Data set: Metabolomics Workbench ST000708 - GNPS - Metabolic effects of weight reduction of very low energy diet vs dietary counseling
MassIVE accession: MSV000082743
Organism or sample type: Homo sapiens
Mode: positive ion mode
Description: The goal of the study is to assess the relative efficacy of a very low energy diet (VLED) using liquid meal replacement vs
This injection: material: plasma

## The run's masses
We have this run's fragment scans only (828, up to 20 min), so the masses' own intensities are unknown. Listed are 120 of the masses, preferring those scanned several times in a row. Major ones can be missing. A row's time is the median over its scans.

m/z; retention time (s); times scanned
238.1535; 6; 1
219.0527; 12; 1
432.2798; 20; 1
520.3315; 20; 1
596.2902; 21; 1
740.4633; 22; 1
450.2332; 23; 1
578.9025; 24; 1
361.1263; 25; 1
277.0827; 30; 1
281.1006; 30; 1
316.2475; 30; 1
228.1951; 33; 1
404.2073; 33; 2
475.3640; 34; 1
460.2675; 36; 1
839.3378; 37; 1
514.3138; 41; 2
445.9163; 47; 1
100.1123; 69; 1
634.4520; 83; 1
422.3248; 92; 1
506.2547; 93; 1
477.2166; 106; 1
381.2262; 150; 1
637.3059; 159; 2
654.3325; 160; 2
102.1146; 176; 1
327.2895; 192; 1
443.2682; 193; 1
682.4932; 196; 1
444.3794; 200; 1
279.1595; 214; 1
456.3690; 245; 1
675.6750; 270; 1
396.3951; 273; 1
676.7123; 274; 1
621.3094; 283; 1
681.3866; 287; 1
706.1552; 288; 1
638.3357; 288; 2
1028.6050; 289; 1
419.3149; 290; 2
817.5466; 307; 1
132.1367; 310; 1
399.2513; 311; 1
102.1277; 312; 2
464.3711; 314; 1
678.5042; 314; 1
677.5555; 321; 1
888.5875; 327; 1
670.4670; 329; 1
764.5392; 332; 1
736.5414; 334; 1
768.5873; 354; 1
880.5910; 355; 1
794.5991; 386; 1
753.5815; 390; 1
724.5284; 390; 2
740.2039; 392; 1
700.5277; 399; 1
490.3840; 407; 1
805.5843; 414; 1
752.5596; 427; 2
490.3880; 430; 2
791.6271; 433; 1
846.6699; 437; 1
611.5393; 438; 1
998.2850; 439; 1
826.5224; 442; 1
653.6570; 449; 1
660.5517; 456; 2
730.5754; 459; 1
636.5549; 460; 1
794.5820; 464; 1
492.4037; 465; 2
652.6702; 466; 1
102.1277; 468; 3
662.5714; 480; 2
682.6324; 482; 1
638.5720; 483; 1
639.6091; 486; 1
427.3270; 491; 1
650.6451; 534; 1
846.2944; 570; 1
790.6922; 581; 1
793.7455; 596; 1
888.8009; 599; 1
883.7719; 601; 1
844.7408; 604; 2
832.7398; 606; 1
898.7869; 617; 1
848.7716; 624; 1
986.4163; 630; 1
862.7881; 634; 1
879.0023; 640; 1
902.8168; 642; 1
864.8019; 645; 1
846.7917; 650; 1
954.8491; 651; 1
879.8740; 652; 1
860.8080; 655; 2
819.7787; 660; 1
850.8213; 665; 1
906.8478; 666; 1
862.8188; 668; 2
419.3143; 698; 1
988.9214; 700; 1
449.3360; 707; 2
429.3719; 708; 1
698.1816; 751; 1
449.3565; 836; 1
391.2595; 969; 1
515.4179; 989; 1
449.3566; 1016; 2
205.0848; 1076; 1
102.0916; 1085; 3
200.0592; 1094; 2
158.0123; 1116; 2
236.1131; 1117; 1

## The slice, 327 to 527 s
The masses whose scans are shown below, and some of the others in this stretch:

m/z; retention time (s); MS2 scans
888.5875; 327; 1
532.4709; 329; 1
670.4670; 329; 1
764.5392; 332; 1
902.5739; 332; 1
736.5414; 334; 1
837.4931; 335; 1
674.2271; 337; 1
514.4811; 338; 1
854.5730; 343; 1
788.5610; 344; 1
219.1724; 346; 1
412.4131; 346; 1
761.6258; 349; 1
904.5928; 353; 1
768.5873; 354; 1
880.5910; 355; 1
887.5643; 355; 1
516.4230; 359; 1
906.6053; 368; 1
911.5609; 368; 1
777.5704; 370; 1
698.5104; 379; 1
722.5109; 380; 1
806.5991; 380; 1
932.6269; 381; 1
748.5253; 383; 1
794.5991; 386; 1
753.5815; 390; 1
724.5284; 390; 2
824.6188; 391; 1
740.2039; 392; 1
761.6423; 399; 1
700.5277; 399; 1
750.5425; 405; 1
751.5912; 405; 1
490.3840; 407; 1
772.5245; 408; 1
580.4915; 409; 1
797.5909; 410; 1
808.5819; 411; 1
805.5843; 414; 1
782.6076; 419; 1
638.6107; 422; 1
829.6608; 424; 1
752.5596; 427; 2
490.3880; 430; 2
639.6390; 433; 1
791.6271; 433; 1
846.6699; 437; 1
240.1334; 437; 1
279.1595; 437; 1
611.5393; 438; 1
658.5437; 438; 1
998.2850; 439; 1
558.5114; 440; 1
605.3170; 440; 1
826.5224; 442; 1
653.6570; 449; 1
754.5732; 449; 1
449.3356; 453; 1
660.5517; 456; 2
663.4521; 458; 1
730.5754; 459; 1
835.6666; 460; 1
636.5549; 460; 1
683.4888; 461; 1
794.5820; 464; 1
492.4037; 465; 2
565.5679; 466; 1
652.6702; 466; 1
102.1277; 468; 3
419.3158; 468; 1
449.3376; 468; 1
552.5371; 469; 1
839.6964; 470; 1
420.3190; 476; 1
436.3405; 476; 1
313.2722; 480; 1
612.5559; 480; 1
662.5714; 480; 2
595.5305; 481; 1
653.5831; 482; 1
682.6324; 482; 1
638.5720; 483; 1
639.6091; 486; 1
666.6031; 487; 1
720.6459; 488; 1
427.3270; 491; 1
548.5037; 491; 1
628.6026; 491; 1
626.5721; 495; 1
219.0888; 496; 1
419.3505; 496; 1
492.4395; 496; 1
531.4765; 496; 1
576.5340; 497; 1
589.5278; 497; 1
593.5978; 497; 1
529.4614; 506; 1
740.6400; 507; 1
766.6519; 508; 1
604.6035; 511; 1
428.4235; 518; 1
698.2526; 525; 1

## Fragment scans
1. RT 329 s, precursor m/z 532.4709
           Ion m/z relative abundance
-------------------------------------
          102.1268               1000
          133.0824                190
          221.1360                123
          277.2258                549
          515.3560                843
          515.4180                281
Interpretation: Best ion formula, uncertain: C34H62NO3+. A better scan would help confirm this.

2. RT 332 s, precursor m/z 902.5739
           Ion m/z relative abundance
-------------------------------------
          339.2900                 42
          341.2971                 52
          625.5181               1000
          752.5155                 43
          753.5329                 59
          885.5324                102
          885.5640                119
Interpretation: [M+NH4]+ of PI 38:5, C47H81O13P (rule-based lipid annotation).
Annotated peaks:
  339.2900 C21H39O3+

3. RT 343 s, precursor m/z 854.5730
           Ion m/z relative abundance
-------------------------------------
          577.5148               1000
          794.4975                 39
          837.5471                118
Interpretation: [M+NH4]+ of PI 34:1, C43H81O13P (rule-based lipid annotation).
Annotated peaks:
  837.5471 C43H82O13P+ loss of NH3

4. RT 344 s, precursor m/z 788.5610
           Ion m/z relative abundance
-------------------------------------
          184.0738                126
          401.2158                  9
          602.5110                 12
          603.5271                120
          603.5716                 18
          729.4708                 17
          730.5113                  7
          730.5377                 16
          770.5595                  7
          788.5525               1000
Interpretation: [M+H]+ of PC O-38:8, C46H78NO7P (rule-based lipid annotation). Sum composition; the individual chains are not resolved.
Annotated peaks:
  184.0738 C5H15NO4P+
  603.5716 C40H75O3+
  788.5525 precursor

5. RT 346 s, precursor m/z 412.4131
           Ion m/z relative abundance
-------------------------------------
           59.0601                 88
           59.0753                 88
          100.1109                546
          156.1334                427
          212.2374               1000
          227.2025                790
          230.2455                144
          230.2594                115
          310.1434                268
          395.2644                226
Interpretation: By mass alone: 59.0601 C2H7N2+.

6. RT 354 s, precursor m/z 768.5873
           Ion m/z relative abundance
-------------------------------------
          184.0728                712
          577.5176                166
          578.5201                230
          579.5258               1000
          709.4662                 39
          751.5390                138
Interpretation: Level 3: PC O-36:4 | C44H82NO7P | [M+H]+.
Annotated peaks:
  184.0728 C5H15NO4P+
  577.5176 C37H69O4+

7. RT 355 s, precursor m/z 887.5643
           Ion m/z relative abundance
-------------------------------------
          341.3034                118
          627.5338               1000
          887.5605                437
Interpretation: Ion C47H84O13P+, likely [M+H]+ of C47H83O13P; structure open. Estimated probability 1.00.
Annotated peaks:
  341.3034 C21H41O3+
  627.5338 C41H71O4+
  887.5605 precursor

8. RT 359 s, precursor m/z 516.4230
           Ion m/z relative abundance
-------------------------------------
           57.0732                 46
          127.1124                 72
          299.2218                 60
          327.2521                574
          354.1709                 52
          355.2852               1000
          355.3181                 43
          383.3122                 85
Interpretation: Ion C29H58NO6+, likely [M+NH4]+ of C29H54O6; structure open. Estimated probability 0.99. Likely class: Glycerolipids.
Annotated peaks:
  127.1124 C8H15O+
  299.2218 C17H31O4+
  327.2521 C19H35O4+
  355.2852 C21H39O4+

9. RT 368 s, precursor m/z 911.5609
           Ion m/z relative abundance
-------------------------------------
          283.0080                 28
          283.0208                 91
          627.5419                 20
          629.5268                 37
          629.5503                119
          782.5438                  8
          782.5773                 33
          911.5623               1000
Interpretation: Likely the lipid PI 38:3 (C47H85O13P, [M+Na]+). Estimated probability 0.81.
Annotated peaks:
  283.0080 C11H7O9+
  627.5419 C36H77NaO4P+
  911.5623 precursor

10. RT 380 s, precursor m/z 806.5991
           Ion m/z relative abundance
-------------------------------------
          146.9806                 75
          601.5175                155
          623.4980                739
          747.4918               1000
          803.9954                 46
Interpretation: Best ion formula, uncertain: C45H86NNaO7P+. Another ion of the same compound would help confirm this.

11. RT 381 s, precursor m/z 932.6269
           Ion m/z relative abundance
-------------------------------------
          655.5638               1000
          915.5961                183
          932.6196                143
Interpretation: Ion C49H91NO13P+, likely [M+NH4]+ of C49H87O13P; structure open. Estimated probability 1.00. Likely class: Glycerophospholipids.
Annotated peaks:
  655.5638 C43H75O4+
  915.5961 C49H88O13P+ loss of NH3
  932.6196 precursor

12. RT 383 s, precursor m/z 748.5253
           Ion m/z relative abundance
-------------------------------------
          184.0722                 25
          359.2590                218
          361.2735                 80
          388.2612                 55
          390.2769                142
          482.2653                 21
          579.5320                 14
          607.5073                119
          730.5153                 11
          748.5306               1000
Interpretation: The ion is C43H75NO7P+. Estimated probability 1.00.
Annotated peaks:
  184.0722 C5H15NO4P+
  359.2590 C23H35O3+
  361.2735 C23H37O3+
  482.2653 C25H41NO6P+
  579.5320 C37H71O4+
  607.5073 C41H67O3+
  730.5153 C43H73NO6P+ loss of H2O
  748.5306 precursor

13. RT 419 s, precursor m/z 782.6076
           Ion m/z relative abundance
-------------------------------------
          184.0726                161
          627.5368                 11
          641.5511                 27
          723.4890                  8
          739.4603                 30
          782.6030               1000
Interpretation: Best ion formula, uncertain: C45H85NO7P+. Estimated probability 0.73.
Annotated peaks:
  184.0726 C5H15NO4P+
  641.5511 C42H73O4+
  782.6030 precursor

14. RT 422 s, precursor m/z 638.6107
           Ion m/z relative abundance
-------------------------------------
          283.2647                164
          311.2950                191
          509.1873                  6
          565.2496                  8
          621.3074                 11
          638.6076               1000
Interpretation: Best ion formula, uncertain: C40H80NO4+. Estimated probability 0.62.
Annotated peaks:
  311.2950 C20H39O2+
  638.6076 precursor

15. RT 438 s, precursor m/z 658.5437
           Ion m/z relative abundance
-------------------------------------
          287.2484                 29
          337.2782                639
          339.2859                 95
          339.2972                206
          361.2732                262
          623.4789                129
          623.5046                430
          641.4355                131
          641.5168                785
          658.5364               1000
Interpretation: Best ion formula, uncertain: C41H72NO5+. A better scan would help confirm this.

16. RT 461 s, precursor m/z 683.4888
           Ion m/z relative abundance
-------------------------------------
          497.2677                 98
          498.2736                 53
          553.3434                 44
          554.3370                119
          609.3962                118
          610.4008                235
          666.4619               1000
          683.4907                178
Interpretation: Candidate ion formulas, none certain: C43H63N4O3+, score 0.23. Mass differences fit NH3 to 666.4619.

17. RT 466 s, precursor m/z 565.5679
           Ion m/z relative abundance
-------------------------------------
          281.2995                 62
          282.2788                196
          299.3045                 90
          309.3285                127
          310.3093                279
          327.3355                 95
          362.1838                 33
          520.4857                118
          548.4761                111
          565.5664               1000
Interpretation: Best ion formula, uncertain: C36H73N2O2+. Estimated probability 0.76.
Annotated peaks:
  282.2788 C18H36NO+
  299.3045 C18H39N2O+
  310.3093 C20H40NO+
  327.3355 C20H43N2O+
  565.5664 precursor
Chance of each structure for C36H72N2O2 [M+H]+:
  0.31 N-[2-(hexadecanoylamino)ethyl]octadecanamide, CCCCCCCCCCCCCCCCCC(=O)NCCNC(=O)CCCCCCCCCCCCCCC
  0.11 N-[4-(hexadecanoylamino)butyl]hexadecanamide, CCCCCCCCCCCCCCCC(=O)NCCCCNC(=O)CCCCCCCCCCCCCCC
  0.58 none of these

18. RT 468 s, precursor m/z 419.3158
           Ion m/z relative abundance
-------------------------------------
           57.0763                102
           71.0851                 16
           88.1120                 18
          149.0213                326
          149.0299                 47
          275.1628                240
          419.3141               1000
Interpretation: The ion is C26H43O4+. A better scan would help confirm this.

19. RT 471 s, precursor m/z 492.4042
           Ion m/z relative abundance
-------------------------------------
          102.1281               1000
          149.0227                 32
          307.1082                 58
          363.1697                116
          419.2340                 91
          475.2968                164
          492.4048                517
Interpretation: Candidate ion formulas, none certain: C30H54NO4+, score 0.54. Top candidate: [M+H]+ of C30H53NO4. By mass alone: 102.1281 C6H16N+.

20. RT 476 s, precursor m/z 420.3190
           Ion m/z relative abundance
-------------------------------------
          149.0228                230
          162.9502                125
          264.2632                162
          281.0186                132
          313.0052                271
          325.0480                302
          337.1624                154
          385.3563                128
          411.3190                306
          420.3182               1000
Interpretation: Unknown.

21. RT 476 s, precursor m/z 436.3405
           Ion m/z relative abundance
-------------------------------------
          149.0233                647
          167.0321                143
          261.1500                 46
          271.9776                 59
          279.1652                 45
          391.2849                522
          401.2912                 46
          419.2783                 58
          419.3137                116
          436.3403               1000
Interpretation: Best ion formula, uncertain: C26H46NO4+. A better scan would help confirm this. Estimated probability 0.75.
Annotated peaks:
  149.0233 C8H5O3+
  391.2849 C24H39O4+ loss of C2H7N
  419.3137 C26H43O4+ loss of NH3
  436.3403 precursor

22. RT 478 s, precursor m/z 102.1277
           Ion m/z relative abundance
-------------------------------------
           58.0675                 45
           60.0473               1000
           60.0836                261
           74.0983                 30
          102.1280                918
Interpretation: Best ion formula, uncertain: C6H16N+. Much of the strong signal is not assigned to this ion.

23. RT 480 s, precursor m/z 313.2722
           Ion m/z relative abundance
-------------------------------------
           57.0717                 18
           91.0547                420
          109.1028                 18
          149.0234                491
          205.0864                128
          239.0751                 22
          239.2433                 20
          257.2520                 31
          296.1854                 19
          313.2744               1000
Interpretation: Best ion formula, uncertain: C19H37O3+. A better scan would help confirm this.

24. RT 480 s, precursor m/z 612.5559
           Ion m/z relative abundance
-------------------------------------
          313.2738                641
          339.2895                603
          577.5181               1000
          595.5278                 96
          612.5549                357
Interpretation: The fragments point to diacylglycerol: DG 16:0_18:1, C37H70O5, [M+NH4]+.
Annotated peaks:
  313.2738 C19H37O3+
  339.2895 C21H39O3+
  577.5181 C37H69O4+ loss of H2O + NH3
  595.5278 C37H71O5+ loss of NH3
  612.5549 precursor

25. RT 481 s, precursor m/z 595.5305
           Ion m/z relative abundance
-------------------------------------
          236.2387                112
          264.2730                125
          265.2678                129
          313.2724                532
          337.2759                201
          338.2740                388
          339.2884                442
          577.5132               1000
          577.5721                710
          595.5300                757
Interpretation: Comes out with scan 24, and together they fit one molecule, C37H70O5, as [M+NH4]+ there and [M+H]+ here. That would make the ion C37H71O5+.

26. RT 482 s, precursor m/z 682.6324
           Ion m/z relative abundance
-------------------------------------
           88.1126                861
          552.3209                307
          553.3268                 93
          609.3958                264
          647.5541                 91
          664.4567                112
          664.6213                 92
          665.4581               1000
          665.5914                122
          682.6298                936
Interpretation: The ion is C42H84NO5+.

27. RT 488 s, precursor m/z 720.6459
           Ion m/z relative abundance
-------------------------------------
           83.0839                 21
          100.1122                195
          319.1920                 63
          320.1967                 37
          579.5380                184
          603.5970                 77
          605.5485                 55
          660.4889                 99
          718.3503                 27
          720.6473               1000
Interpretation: Best ion formula, uncertain: C45H86NO5+. A better scan would help confirm this.

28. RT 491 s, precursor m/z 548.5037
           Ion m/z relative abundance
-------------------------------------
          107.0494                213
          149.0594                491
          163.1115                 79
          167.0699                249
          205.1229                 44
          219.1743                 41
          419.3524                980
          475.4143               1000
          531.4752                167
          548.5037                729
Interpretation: Likely Irganox 1076, CCCCCCCCCCCCCCCCCCOC(=O)CCc1cc(C(C)(C)C)c(O)c(C(C)(C)C)c1 or a close isomer (C35H62O3, [M+NH4]+). Estimated probability 0.87. Likely class: Fatty Acyls.
Annotated peaks:
  107.0494 C7H7O+
  149.0594 C9H9O2+
  163.1115 C11H15O+
  167.0699 C9H11O3+
  205.1229 C13H17O2+
  219.1743 C15H23O+
  419.3524 C27H47O3+
  475.4143 C31H55O3+ loss of C4H11N
  531.4752 C35H63O3+ loss of NH3
  548.5037 precursor
Chance of each structure for C35H62O3 [M+NH4]+:
  0.39 Irganox 1076, CCCCCCCCCCCCCCCCCCOC(=O)CCc1cc(C(C)(C)C)c(O)c(C(C)(C)C)c1
  0.03 octadecyl 3-(2,3-ditert-butyl-4-hydroxyphenyl)propanoate, CCCCCCCCCCCCCCCCCCOC(=O)CCc1ccc(O)c(C(C)(C)C)c1C(C)(C)C
  0.58 none of these

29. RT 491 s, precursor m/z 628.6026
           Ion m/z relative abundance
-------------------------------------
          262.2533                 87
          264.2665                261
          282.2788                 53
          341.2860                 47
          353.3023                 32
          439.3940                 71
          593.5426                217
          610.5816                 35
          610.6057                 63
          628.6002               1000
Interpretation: The ion is C42H78NO2+. A better scan would help confirm this.

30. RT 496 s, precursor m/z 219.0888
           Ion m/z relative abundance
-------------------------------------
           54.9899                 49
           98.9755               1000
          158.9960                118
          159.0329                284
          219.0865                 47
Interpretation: Reads as metal adduct ion. Estimated probability 0.71.

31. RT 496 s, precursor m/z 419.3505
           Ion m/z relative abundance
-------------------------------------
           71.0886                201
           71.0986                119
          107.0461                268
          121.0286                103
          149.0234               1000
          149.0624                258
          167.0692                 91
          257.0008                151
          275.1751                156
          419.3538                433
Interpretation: Best ion formula, uncertain: C27H47O3+. May be an in-source fragment.

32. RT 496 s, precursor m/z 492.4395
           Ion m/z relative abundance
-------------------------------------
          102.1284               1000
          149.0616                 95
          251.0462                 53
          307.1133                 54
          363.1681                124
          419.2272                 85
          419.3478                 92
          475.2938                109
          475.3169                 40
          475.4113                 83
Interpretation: Candidate ion formulas, none certain: C31H58NO3+, score 0.11. By mass alone: 102.1284 C6H16N+.

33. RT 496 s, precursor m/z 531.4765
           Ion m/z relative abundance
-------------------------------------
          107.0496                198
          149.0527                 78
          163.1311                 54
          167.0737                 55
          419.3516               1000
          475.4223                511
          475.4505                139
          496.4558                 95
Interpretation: Tentatively Irganox 1076, CCCCCCCCCCCCCCCCCCOC(=O)CCc1cc(C(C)(C)C)c(O)c(C(C)(C)C)c1 or a related isomer (C35H62O3, [M+H]+). Estimated probability 0.51.
Annotated peaks:
  107.0496 C7H7O+
  419.3516 C27H47O3+
  475.4505 C32H59O2+ loss of C3H4O

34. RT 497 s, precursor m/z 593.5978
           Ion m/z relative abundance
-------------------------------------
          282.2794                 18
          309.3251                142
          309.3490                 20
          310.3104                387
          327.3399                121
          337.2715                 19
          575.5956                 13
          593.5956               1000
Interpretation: Likely CCCCCCCCCCCCCCCCCC(=O)NCCNC(=O)CCCCCCCCCCCCCCCCC or a close isomer (C38H76N2O2, [M+H]+). Estimated probability 0.74.
Annotated peaks:
  282.2794 C18H36NO+
  309.3251 C20H41N2+
  310.3104 C20H40NO+
  593.5956 precursor

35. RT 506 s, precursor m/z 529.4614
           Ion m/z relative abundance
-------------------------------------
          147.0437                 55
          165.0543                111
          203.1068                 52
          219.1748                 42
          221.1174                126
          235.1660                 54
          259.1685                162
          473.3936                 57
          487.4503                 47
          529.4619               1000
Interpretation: Tentatively CCCCCCCCCCCCCCCCCCOC(=O)C=Cc1cc(C(C)(C)C)c(O)c(C(C)(C)C)c1 or a related isomer (C35H60O3, [M+H]+). Estimated probability 0.64.
Annotated peaks:
  147.0437 C9H7O2+
  165.0543 C9H9O3+
  203.1068 C13H15O2+
  219.1748 C15H23O+
  221.1174 C13H17O3+
  259.1685 C17H23O2+
  487.4503 C33H59O2+ loss of C2H2O
  529.4619 precursor

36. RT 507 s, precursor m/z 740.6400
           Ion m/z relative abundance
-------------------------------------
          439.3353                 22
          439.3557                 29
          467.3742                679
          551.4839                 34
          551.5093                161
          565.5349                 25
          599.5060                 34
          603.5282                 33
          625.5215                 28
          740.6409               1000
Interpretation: Best ion formula, uncertain: C44H86NO7+.
Annotated peaks:
  467.3742 C28H51O5+
  740.6409 precursor

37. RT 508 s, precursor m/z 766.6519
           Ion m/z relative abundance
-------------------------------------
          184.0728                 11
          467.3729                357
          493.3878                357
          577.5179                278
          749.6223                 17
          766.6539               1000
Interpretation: Best ion formula, uncertain: C46H88NO7+.
Annotated peaks:
  467.3729 C28H51O5+
  493.3878 C30H53O5+
  577.5179 C37H69O4+
  766.6539 precursor

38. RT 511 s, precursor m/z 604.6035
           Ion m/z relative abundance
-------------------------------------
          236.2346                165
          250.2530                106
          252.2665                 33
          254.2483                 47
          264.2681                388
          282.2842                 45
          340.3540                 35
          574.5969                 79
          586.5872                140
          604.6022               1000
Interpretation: The ion is C40H78NO2+. Estimated probability 0.98. Likely class: Sphingolipids. A better scan would help confirm this.
Annotated peaks:
  250.2530 C17H32N+
  254.2483 C16H32NO+
  264.2681 C18H34N+
  604.6022 precursor

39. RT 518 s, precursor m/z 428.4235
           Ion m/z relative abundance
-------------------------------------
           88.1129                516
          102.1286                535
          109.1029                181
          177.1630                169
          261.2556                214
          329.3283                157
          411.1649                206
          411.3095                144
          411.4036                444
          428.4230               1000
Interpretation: Best ion formula, uncertain: C30H54N+. A better scan would help confirm this.

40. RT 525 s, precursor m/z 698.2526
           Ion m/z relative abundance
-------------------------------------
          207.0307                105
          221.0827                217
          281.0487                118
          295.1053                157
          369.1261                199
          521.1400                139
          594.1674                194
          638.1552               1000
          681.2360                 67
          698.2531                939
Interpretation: Reads as siloxane background ion. A better scan would help confirm this. Estimated probability 0.93.

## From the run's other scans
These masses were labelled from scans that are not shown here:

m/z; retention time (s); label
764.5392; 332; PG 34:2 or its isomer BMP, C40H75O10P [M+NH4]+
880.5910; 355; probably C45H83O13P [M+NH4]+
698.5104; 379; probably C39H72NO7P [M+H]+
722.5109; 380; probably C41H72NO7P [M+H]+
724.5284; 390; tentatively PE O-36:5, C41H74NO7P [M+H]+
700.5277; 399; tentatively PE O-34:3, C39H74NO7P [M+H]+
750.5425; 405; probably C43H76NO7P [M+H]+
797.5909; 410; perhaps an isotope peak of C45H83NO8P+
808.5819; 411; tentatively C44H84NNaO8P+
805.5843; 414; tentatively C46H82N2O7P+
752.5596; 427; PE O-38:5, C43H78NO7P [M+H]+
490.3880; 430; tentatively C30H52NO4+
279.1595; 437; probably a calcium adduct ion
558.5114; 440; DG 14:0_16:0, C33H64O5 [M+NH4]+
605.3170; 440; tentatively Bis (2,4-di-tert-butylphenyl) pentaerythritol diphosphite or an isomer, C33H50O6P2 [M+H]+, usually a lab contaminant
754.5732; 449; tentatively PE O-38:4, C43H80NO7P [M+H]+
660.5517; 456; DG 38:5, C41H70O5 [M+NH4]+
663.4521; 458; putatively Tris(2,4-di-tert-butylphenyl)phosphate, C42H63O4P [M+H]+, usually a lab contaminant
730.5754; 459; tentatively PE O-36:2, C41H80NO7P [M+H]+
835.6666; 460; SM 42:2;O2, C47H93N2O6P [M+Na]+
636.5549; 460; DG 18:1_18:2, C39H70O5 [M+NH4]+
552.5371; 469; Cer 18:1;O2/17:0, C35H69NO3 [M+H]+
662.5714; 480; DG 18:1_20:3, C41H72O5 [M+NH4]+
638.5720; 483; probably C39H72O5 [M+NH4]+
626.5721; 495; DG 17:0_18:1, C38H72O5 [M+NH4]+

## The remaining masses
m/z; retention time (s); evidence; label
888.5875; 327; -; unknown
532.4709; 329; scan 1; tentatively C34H62NO3+
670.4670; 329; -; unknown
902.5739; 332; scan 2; PI 38:5, C47H81O13P [M+NH4]+
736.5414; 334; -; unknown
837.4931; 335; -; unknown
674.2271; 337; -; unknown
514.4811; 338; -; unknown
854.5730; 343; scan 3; PI 34:1, C43H81O13P [M+NH4]+
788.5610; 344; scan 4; PC O-38:8, C46H78NO7P [M+H]+
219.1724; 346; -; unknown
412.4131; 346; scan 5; unknown
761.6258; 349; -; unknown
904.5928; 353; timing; probably [M+NH4]+ of the molecule that gives 887.5643 (C47H83O13P)
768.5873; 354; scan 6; PC O-36:4, C44H82NO7P [M+H]+
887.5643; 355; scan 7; probably C47H83O13P [M+H]+
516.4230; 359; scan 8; probably C29H54O6 [M+NH4]+
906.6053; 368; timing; probably [M+NH4]+ of the molecule that gives 911.5609 (likely PI 38:3)
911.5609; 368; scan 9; likely PI 38:3, C47H85O13P [M+Na]+
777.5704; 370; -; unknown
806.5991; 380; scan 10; tentatively C45H86NNaO7P+
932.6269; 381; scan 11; probably C49H87O13P [M+NH4]+
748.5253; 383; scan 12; C43H75NO7P+
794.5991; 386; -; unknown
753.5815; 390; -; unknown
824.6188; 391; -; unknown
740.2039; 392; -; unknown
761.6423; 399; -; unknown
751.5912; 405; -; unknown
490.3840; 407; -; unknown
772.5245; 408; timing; probably [M+Na]+ of the molecule that gives 750.5425 (C43H76NO7P)
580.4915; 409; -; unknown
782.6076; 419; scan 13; tentatively C45H85NO7P+
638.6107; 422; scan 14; tentatively C40H80NO4+
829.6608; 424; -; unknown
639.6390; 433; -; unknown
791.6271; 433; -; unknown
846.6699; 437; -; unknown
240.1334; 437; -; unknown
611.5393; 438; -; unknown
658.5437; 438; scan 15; tentatively C41H72NO5+
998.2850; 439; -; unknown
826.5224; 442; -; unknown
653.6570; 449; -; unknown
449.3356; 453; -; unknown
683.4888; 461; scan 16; unknown
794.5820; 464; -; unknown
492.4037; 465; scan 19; unknown
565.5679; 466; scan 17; tentatively C36H73N2O2+
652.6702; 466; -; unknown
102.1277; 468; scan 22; tentatively C6H16N+ (the spectrum may be mixed)
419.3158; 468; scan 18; probably C26H43O4+
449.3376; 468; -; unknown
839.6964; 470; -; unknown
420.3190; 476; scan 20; unknown
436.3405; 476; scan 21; tentatively C26H46NO4+
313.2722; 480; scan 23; tentatively C19H37O3+
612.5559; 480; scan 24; DG 16:0_18:1, C37H70O5 [M+NH4]+
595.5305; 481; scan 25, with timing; probably [M+H]+ of the molecule that gives 612.5559 (DG 16:0_18:1)
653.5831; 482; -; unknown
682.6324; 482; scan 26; probably C42H84NO5+
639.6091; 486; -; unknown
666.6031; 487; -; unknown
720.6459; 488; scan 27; tentatively C45H86NO5+
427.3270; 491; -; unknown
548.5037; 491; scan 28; likely Irganox 1076 or an isomer, C35H62O3 [M+NH4]+, usually a lab contaminant
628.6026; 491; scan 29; probably C42H78NO2+
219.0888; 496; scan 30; probably a metal adduct ion
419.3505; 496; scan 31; tentatively C27H47O3+
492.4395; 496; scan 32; unknown
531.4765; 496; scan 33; tentatively Irganox 1076 or an isomer, C35H62O3 [M+H]+, usually a lab contaminant
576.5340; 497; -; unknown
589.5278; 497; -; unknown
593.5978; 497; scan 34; likely CCCCCCCCCCCCCCCCCC(=O)NCCNC(=O)CCCCCCCCCCCCCCCCC or an isomer, C38H76N2O2 [M+H]+, usually a lab contaminant
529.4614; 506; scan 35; tentatively CCCCCCCCCCCCCCCCCCOC(=O)C=Cc1cc(C(C)(C)C)c(O)c(C(C)(C)C)c1 or an isomer, C35H60O3 [M+H]+, usually a lab contaminant
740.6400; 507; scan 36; tentatively C44H86NO7+
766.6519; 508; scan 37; tentatively C46H88NO7+
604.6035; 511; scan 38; probably C40H78NO2+
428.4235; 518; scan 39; tentatively C30H54N+
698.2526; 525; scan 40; probably a siloxane background ion

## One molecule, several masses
- At 355 s, 2 masses probably come from one molecule, C47H83O13P: 887.5643 [M+H]+ and 904.5928 [M+NH4]+.
- At 368 s, 2 masses probably come from one molecule, likely PI 38:3 (C47H85O13P): 911.5609 [M+Na]+ and 906.6053 [M+NH4]+.
- At 405 s, 2 masses probably come from one molecule, C43H76NO7P: 750.5425 [M+H]+ and 772.5245 [M+Na]+.
- At 480 s, 2 masses probably come from one molecule, DG 16:0_18:1 (C37H70O5): 612.5559 [M+NH4]+ and 595.5305 [M+H]+.